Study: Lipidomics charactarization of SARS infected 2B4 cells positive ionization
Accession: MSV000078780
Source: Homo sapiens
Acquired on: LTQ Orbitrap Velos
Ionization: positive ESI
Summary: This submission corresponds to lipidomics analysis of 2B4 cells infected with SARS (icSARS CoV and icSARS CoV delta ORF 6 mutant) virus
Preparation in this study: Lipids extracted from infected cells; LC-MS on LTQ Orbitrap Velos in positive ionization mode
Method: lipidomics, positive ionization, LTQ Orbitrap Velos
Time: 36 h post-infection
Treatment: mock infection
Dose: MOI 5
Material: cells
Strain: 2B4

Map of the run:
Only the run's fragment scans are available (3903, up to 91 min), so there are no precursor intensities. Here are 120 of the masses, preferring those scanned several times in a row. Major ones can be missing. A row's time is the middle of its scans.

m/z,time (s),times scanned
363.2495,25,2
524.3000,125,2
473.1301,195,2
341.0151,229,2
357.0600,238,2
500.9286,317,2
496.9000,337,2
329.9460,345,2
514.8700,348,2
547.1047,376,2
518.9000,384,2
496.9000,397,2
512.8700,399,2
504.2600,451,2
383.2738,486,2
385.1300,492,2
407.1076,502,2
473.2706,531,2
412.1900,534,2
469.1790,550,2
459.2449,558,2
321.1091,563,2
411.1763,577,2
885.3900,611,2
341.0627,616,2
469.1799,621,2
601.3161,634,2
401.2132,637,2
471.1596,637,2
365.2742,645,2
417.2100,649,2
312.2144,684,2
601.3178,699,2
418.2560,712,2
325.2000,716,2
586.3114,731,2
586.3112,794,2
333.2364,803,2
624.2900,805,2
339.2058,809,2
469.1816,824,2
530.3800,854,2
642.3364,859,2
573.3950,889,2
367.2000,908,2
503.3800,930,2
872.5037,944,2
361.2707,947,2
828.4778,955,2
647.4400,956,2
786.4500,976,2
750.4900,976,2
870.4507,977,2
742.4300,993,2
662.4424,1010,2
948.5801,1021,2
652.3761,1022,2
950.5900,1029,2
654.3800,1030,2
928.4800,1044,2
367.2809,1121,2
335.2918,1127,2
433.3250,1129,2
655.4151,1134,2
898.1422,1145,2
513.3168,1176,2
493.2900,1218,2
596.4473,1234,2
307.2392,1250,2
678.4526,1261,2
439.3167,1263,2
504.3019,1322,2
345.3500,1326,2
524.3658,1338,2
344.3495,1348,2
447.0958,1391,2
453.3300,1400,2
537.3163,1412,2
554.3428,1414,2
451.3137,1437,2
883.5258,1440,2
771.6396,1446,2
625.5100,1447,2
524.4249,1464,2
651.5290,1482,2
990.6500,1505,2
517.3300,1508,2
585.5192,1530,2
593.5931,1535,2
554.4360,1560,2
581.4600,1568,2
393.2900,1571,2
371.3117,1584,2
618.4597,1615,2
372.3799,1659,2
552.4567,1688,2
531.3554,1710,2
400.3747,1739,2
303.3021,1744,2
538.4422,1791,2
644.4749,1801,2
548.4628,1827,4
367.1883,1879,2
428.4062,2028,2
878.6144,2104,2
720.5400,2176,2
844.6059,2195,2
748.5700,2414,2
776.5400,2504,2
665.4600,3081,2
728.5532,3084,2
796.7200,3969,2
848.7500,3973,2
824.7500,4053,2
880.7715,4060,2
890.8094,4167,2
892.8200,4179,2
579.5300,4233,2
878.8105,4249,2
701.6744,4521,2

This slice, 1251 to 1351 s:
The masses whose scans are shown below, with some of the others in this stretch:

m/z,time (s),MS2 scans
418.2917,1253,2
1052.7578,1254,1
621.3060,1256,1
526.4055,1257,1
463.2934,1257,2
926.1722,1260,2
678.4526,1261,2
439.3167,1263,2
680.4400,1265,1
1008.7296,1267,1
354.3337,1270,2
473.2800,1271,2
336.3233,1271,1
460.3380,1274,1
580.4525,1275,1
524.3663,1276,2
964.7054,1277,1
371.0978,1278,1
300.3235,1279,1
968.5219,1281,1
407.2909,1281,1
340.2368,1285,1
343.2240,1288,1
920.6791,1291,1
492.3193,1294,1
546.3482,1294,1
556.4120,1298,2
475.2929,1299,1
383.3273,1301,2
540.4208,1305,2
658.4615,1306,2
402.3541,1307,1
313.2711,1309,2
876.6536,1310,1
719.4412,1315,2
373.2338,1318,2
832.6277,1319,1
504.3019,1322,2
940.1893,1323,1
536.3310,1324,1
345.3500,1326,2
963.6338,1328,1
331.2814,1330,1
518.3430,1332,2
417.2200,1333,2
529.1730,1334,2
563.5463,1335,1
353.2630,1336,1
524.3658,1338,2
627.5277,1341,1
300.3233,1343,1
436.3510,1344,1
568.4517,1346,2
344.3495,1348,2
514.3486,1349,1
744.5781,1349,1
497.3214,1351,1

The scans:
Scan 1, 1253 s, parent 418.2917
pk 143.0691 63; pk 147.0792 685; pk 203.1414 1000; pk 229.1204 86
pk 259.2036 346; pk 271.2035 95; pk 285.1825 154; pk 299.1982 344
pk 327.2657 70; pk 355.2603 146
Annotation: Ion formula C25H40NO4+; adduct and structure open.
Peak assignments:
- 143.0691 C7H11O3+
- 147.0792 C10H11O+
- 203.1414 C14H19O+
- 229.1204 C15H17O2+ (loss of C10H23NO2)
- 259.2036 C18H27O+ (loss of C7H13NO3)
- 271.2035 C19H27O+ (loss of C6H13NO3)
- 285.1825 C19H25O2+ (loss of C6H15NO2)
- 299.1982 C20H27O2+ (loss of C5H13NO2)
- 327.2657 C23H35O+ (loss of C2H5NO3)
- 355.2603 C24H35O2+ (loss of CH5NO2)

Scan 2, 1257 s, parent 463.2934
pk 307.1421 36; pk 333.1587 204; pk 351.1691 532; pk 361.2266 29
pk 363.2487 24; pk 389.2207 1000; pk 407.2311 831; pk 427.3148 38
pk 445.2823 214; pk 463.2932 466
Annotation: Mass differences fit H2O to 445.2823, C4H8 to 407.2311. Formula: undetermined. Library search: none.

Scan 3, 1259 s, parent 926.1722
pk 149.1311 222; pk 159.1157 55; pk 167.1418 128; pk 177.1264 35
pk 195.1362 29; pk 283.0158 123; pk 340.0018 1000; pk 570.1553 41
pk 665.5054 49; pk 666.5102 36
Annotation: Fragments with one fitting formula: 167.1418 C11H19O+, 159.1157 C12H15+, 149.1311 C11H17+. Formula: undetermined. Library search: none.

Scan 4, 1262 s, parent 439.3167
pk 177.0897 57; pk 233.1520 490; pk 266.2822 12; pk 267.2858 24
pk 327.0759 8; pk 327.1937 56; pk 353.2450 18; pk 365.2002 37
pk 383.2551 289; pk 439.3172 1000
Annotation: Likely formula C29H42O3 ([M+H]+, ion C29H43O3+).
Chance of each structure for C29H42O3 [M+H]+:
- bis(3,5-ditert-butyl-4-hydroxyphenyl)methanone, CC(C)(C)c1cc(C(=O)c2cc(C(C)(C)C)c(O)c(C(C)(C)C)c2)cc(C(C)(C)C)c1O (0.24)
- (2,4-ditert-butylphenyl) 3,5-ditert-butyl-4-hydroxybenzoate, CC(C)(C)c1ccc(OC(=O)c2cc(C(C)(C)C)c(O)c(C(C)(C)C)c2)c(C(C)(C)C)c1 (0.17)
- bis(2,5-ditert-butyl-4-hydroxyphenyl)methanone, CC(C)(C)c1cc(C(=O)c2cc(C(C)(C)C)c(O)cc2C(C)(C)C)c(C(C)(C)C)cc1O (0.05)
- bis(2,6-ditert-butyl-4-hydroxyphenyl)methanone, CC(C)(C)c1cc(O)cc(C(C)(C)C)c1C(=O)c1c(C(C)(C)C)cc(O)cc1C(C)(C)C (0.03)
- bis(2,3-ditert-butyl-4-hydroxyphenyl)methanone, CC(C)(C)c1c(O)ccc(C(=O)c2ccc(O)c(C(C)(C)C)c2C(C)(C)C)c1C(C)(C)C (0.03)
- something else (0.48)
Peak assignments:
- 177.0897 C11H13O2+
- 233.1520 C15H21O2+
- 327.1937 C21H27O3+ (loss of C8H16)
- 383.2551 C25H35O3+ (loss of C4H8)
- 439.3172 C29H43O3+ precursor

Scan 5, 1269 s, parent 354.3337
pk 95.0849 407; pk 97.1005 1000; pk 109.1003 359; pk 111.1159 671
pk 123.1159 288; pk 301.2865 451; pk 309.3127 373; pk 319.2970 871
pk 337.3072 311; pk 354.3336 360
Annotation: Likely formula C22H43NO2 ([M+H]+, ion C22H44NO2+).
Peak assignments:
- 95.0849 C7H11+
- 97.1005 C7H13+
- 109.1003 C8H13+
- 111.1159 C8H15+
- 123.1159 C9H15+
- 301.2865 C22H37+ (loss of 2 H2O + NH3)
- 309.3127 C21H41O+ (loss of CH3NO)
- 319.2970 C22H39O+ (loss of H2O + NH3)
- 337.3072 C22H41O2+ (loss of NH3)
- 354.3336 C22H44NO2+ precursor

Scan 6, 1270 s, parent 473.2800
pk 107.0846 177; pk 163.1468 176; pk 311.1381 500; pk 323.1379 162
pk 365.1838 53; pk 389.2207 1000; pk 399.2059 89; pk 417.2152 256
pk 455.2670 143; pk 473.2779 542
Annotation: Fragments with one fitting formula: 163.1468 C12H19+, 107.0846 C8H11+. Formula: undetermined. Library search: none.

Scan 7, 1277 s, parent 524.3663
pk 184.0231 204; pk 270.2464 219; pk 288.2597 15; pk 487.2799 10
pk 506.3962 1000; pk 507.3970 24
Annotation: Ion formula C26H55NO7P+; adduct and structure open. This scan alone may not settle the call. Some main peaks are unassigned, so the spectrum may be mixed.

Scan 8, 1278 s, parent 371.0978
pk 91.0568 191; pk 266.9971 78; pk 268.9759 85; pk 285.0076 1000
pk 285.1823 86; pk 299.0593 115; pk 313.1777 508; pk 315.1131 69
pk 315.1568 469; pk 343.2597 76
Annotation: Likely metal adduct ion.

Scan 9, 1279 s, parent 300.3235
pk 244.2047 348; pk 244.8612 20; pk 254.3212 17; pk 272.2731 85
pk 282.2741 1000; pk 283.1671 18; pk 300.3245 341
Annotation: Ion formula C19H42NO+; adduct and structure open. This scan alone may not settle the call. Some main peaks are unassigned, so the spectrum may be mixed.

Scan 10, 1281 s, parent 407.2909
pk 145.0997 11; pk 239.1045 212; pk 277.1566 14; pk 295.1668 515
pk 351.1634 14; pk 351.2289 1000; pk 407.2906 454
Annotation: Best ion formula, uncertain: C28H39O2+.
Peak assignments:
- 239.1045 C16H15O2+ (loss of C12H24)
- 295.1668 C20H23O2+ (loss of C8H16)
- 351.2289 C24H31O2+ (loss of C4H8)
- 407.2906 C28H39O2+ precursor

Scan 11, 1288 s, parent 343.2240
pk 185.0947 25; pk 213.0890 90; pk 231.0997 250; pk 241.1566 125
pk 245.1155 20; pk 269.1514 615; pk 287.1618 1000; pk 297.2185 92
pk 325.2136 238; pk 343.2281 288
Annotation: Ion formula C22H31O3+; adduct and structure open.
Peak assignments:
- 213.0890 C14H13O2+ (loss of C8H18O)
- 231.0997 C14H15O3+ (loss of C8H16)
- 241.1566 C17H21O+ (loss of C5H10O2)
- 269.1514 C18H21O2+ (loss of C4H10O)
- 287.1618 C18H23O3+ (loss of C4H8)
- 297.2185 C21H29O+ (loss of CH2O2)
- 325.2136 C22H29O2+ (loss of H2O)
- 343.2281 C22H31O3+ precursor

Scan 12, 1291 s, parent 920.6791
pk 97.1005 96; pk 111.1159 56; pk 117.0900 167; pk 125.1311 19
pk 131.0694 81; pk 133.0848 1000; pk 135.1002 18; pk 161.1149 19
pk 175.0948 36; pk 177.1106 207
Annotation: Likely formula C46H94O16 ([M+NH4]+, ion C46H98NO16+).
Chance of each structure for C46H94O16 [M+NH4]+:
- CCCCCCCCCCCCCCCCOCCOCCOCCOCCOCCOCCOCCOCCOCCOCCOCCOCCOCCOCCOCCO (0.45)
- something else (0.55)
Peak assignments:
- 97.1005 C7H13+
- 111.1159 C8H15+
- 117.0900 C6H13O2+
- 131.0694 C6H11O3+
- 133.0848 C6H13O3+
- 177.1106 C8H17O4+

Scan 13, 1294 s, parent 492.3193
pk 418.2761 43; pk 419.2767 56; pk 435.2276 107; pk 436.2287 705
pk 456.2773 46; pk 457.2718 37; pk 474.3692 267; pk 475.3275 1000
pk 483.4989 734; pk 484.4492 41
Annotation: Best ion formula, uncertain: C28H47NO4P+. Another ion of the same compound would help confirm this. Some main peaks are unassigned, so the spectrum may be mixed.

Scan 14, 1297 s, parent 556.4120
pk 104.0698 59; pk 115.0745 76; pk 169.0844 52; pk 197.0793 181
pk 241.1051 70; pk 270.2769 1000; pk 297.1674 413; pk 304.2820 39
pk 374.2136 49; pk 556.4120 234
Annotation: Fragments with one fitting formula: 115.0745 C6H11O2+, 104.0698 C4H10NO2+. Formula: undetermined. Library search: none.

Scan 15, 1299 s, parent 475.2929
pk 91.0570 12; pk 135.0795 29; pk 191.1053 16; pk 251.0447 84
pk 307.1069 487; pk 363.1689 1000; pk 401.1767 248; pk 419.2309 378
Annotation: Likely formula C28H43O4P ([M+H]+, ion C28H44O4P+).
Chance of each structure for C28H43O4P [M+H]+:
- bis(2,4-ditert-butylphenyl) hydrogen phosphate, CC(C)(C)c1ccc(OP(=O)(O)Oc2ccc(C(C)(C)C)cc2C(C)(C)C)c(C(C)(C)C)c1 (0.35)
- something else (0.65)
Peak assignments:
- 251.0447 C12H12O4P+
- 307.1069 C16H20O4P+ (loss of C12H24)
- 363.1689 C20H28O4P+ (loss of C8H16)
- 419.2309 C24H36O4P+ (loss of C4H8)

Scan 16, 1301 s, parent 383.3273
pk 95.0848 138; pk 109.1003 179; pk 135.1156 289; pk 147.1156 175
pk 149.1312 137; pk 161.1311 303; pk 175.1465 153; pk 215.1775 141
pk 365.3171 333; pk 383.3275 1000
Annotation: Ion formula C27H43O+; adduct and structure open.
Chance of each structure for C27H44O2 [M+H-H2O]+:
- 24-oxocholesterol (LMST01010133), CC(C)C(=O)CCC(C)C1CCC2C3CC=C4CC(O)CCC4(C)C3CCC12C (0.13)
- something else (0.87)
Peak assignments:
- 95.0848 C7H11+
- 109.1003 C8H13+
- 135.1156 C10H15+
- 147.1156 C11H15+
- 149.1312 C11H17+
- 161.1311 C12H17+
- 175.1465 C13H19+
- 215.1775 C16H23+ (loss of C11H20O)
- 365.3171 C27H41+ (loss of H2O)
- 383.3275 C27H43O+ precursor

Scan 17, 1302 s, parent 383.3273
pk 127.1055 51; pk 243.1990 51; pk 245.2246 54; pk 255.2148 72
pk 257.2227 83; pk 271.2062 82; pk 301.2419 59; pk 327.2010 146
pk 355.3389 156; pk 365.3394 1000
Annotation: Ion formula C27H43O+; adduct and structure open. This scan alone may not settle the call. Some main peaks are unassigned, so the spectrum may be mixed.

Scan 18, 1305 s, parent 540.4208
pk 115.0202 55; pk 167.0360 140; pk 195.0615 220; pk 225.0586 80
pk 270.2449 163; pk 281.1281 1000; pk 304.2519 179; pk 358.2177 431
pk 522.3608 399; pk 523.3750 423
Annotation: Best ion formula, uncertain: C31H58NO6+. This scan alone may not settle the call.

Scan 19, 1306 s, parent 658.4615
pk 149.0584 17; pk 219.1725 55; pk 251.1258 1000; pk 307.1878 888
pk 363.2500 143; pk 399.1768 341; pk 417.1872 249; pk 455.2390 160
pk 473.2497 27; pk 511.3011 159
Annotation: Likely formula C39H60O7 ([M+NH4]+, ion C39H64NO7+).
Chance of each structure for C39H60O7 [M+NH4]+:
- CC(CO)(COC(=O)CCc1cc(C(C)(C)C)c(O)c(C(C)(C)C)c1)COC(=O)CCc1cc(C(C)(C)C)c(O)c(C(C)(C)C)c1 (in silico) (0.16)
- something else (0.84)
Peak assignments:
- 219.1725 C15H23O+
- 251.1258 C14H19O4+
- 307.1878 C18H27O4+
- 363.2500 C22H35O4+
- 417.1872 C23H29O7+

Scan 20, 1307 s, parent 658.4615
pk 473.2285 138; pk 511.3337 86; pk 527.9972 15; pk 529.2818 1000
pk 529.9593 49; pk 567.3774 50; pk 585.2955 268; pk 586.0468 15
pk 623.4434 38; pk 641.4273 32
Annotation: Ion formula C39H64NO7+; adduct and structure open. This scan alone may not settle the call. Some main peaks are unassigned, so the spectrum may be mixed.

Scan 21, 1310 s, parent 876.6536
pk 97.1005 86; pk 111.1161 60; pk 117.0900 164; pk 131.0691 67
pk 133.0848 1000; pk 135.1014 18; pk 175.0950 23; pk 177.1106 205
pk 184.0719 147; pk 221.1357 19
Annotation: Likely formula C44H90O15 ([M+NH4]+, ion C44H94NO15+).
Chance of each structure for C44H90O15 [M+NH4]+:
- CCCCCCCCCCCCCCCCOCCOCCOCCOCCOCCOCCOCCOCCOCCOCCOCCOCCOCCOCCO (0.48)
- something else (0.52)
Peak assignments:
- 97.1005 C7H13+
- 111.1161 C8H15+
- 117.0900 C6H13O2+
- 131.0691 C6H11O3+
- 133.0848 C6H13O3+
- 177.1106 C8H17O4+

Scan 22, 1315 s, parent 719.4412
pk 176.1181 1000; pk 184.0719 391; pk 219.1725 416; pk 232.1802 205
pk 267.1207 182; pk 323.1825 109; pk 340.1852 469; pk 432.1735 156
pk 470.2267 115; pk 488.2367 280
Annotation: Tentative formulas, best first: C39H63N2O10+ 0.21. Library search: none.

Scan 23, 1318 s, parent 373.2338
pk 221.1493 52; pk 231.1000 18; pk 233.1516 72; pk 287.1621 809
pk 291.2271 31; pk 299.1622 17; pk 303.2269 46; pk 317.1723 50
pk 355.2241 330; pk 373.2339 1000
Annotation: Ion formula C23H33O4+; adduct and structure open.
Peak assignments:
- 233.1516 C15H21O2+ (loss of C8H12O2)
- 287.1621 C18H23O3+ (loss of C5H10O)
- 317.1723 C19H25O4+ (loss of C4H8)
- 355.2241 C23H31O3+ (loss of H2O)
- 373.2339 C23H33O4+ precursor

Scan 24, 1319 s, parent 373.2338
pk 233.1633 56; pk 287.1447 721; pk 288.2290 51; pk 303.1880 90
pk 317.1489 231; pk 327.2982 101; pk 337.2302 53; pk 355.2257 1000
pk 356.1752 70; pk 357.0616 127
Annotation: Likely formula C23H32O4 ([M+H]+, ion C23H33O4+).

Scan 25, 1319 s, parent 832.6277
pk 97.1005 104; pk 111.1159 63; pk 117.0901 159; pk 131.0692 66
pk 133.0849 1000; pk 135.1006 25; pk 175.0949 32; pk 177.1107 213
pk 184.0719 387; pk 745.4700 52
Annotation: Fragments with one fitting formula: 133.0849 C6H13O3+, 131.0692 C6H11O3+, 117.0901 C6H13O2+, 111.1159 C8H15+, 97.1005 C7H13+. Possible markers: 133.0849 (polyethylene glycol unit). Formula: undetermined. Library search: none.

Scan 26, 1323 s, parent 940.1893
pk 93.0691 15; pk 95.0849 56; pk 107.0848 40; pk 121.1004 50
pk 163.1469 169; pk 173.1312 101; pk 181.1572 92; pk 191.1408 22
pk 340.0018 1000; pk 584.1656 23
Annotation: Fragments with one fitting formula: 173.1312 C13H17+, 163.1469 C12H19+, 95.0849 C7H11+. Formula: undetermined. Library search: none.

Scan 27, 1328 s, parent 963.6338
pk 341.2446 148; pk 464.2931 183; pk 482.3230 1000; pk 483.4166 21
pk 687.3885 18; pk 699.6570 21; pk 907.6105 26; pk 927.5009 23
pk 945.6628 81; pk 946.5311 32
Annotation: Best ion formula, uncertain: C46H97N2O14P2+. This scan alone may not settle the call.
Peak assignments:
- 482.3230 C30H44NO4+

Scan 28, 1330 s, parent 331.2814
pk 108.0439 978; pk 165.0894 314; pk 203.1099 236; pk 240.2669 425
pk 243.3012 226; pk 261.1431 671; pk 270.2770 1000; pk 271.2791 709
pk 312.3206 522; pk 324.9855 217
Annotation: Best ion formula, uncertain: C19H39O4+. This scan alone may not settle the call.

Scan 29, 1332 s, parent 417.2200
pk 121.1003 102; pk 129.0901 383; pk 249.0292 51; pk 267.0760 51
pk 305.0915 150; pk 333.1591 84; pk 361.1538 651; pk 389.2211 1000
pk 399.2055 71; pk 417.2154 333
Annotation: Fragments with one fitting formula: 129.0901 C7H13O2+, 121.1003 C9H13+. Formula: undetermined. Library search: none.

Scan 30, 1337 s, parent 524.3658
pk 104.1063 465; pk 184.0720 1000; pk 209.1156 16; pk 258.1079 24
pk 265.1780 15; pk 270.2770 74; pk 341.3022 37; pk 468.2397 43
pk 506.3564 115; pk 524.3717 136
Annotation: LPC 18:0, C26H54NO7P, [M+H]+; lysophosphatidylcholine by its class-specific fragments.
Peak assignments:
- 104.1063 C5H14NO+
- 184.0720 C5H15NO4P+
- 270.2770 C17H36NO+
- 506.3564 C26H53NO6P+ (loss of H2O)
- 524.3717 C26H55NO7P+ precursor

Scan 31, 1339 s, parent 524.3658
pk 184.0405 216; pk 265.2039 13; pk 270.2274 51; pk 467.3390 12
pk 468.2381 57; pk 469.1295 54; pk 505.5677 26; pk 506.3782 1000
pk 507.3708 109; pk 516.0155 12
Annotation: Best ion formula, uncertain: C26H55NO7P+. Some main peaks are unassigned, so the spectrum may be mixed.

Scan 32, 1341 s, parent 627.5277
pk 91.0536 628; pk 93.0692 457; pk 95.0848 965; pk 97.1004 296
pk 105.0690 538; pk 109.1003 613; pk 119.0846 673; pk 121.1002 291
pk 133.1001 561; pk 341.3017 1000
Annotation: Likely formula C41H72O5 ([M+H-H2O]+, ion C41H71O4+).
Peak assignments:
- 91.0536 C7H7+
- 93.0692 C7H9+
- 95.0848 C7H11+
- 97.1004 C7H13+
- 105.0690 C8H9+
- 109.1003 C8H13+
- 119.0846 C9H11+
- 121.1002 C9H13+
- 133.1001 C10H13+
- 341.3017 C21H41O3+

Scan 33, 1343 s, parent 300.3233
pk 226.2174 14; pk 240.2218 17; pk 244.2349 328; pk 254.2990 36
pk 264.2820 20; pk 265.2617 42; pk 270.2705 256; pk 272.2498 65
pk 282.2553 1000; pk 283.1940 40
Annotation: Best ion formula, uncertain: C19H42NO+. Some main peaks are unassigned, so the spectrum may be mixed.

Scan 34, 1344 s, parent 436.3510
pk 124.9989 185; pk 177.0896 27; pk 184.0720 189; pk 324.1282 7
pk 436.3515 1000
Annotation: Likely formula C23H50NO4P ([M+H]+, ion C23H51NO4P+).
Chance of each structure:
- 2-[hydroxy(octadecoxy)phosphoryl]oxyethyl-trimethylazanium, CCCCCCCCCCCCCCCCCCOP(=O)([O-])OCC[N+](C)(C)C as [M+H]+ (0.48)
- CCCCCCCCCCCCCCCCC(C)OP(=O)(O)OCC[N+](C)(C)C as [M+H]+ (0.05)
- something else (0.47)
Peak assignments:
- 124.9989 C2H6O4P+
- 184.0720 C5H15NO4P+
- 436.3515 C23H51NO4P+ precursor

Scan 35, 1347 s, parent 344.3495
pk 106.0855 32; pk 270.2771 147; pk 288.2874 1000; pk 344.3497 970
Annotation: Ion formula C21H46NO2+; adduct and structure open.
Peak assignments:
- 270.2771 C17H36NO+ (loss of C4H10O)
- 288.2874 C17H38NO2+ (loss of C4H8)
- 344.3497 C21H46NO2+ precursor

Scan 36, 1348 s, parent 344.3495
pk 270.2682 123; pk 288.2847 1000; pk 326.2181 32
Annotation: Best ion formula, uncertain: C21H46NO2+. Some main peaks are unassigned, so the spectrum may be mixed.

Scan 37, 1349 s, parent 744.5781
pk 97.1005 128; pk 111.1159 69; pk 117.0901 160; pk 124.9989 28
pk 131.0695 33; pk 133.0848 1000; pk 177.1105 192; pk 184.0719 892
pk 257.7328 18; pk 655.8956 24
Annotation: Fragments with one fitting formula: 133.0848 C6H13O3+, 117.0901 C6H13O2+, 111.1159 C8H15+, 97.1005 C7H13+. Possible markers: 133.0848 (polyethylene glycol unit). Formula: undetermined. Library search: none.

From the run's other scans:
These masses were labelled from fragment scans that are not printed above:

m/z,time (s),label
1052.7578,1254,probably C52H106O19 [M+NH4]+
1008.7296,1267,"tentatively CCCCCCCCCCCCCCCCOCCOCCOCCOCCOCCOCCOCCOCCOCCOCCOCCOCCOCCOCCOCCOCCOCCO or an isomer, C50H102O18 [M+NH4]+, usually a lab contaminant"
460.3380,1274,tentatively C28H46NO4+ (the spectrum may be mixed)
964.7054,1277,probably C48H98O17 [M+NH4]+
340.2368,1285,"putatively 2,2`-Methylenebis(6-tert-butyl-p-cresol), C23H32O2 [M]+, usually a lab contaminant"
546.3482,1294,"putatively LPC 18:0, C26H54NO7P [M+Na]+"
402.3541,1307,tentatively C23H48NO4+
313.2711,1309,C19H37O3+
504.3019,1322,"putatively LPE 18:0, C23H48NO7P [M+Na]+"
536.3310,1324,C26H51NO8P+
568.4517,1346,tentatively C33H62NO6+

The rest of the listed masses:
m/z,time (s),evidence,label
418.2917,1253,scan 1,C25H40NO4+
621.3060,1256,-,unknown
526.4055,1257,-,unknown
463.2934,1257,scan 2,unknown
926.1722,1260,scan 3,unknown
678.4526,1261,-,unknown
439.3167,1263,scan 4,probably C29H42O3 [M+H]+
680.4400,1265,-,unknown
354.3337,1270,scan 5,probably C22H43NO2 [M+H]+
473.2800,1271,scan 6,unknown
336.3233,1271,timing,probably [M+H-H2O]+ of the molecule that gives 354.3337 (C22H43NO2)
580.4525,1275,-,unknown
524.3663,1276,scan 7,probably C26H55NO7P+ (the spectrum may be mixed)
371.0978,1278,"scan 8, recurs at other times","probably a metal adduct ion (perhaps background, or a peak's tail)"
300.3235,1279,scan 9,probably C19H42NO+ (the spectrum may be mixed)
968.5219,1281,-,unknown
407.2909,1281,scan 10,tentatively C28H39O2+
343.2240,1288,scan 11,C22H31O3+
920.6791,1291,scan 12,probably C46H94O16 [M+NH4]+
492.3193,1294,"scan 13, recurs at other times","tentatively C28H47NO4P+ (the spectrum may be mixed) (perhaps background, or a peak's tail)"
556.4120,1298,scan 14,unknown
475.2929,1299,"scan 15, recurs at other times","probably C28H43O4P [M+H]+ (perhaps background, or a peak's tail)"
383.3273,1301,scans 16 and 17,C27H43O+
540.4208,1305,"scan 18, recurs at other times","tentatively C31H58NO6+ (perhaps background, or a peak's tail)"
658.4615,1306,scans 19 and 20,probably C39H60O7 [M+NH4]+
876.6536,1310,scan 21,probably C44H90O15 [M+NH4]+
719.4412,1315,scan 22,unknown
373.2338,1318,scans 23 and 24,probably C23H32O4 [M+H]+
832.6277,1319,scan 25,unknown
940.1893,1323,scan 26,unknown
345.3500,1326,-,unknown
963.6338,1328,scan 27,tentatively C46H97N2O14P2+
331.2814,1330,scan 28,tentatively C19H39O4+
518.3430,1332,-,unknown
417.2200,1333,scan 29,unknown
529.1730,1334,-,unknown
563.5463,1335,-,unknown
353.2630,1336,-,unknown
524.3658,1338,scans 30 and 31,"LPC 18:0, C26H54NO7P [M+H]+"
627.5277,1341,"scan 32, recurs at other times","probably C41H72O5 [M+H-H2O]+ (perhaps background, or a peak's tail)"
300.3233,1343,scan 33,tentatively C19H42NO+ (the spectrum may be mixed)
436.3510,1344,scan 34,probably C23H50NO4P [M+H]+
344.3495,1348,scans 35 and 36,C21H46NO2+
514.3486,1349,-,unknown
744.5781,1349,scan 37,unknown
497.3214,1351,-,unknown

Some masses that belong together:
- At 1270 s, 2 masses probably come from one molecule, C22H43NO2: 354.3337 [M+H]+ and 336.3233 [M+H-H2O]+.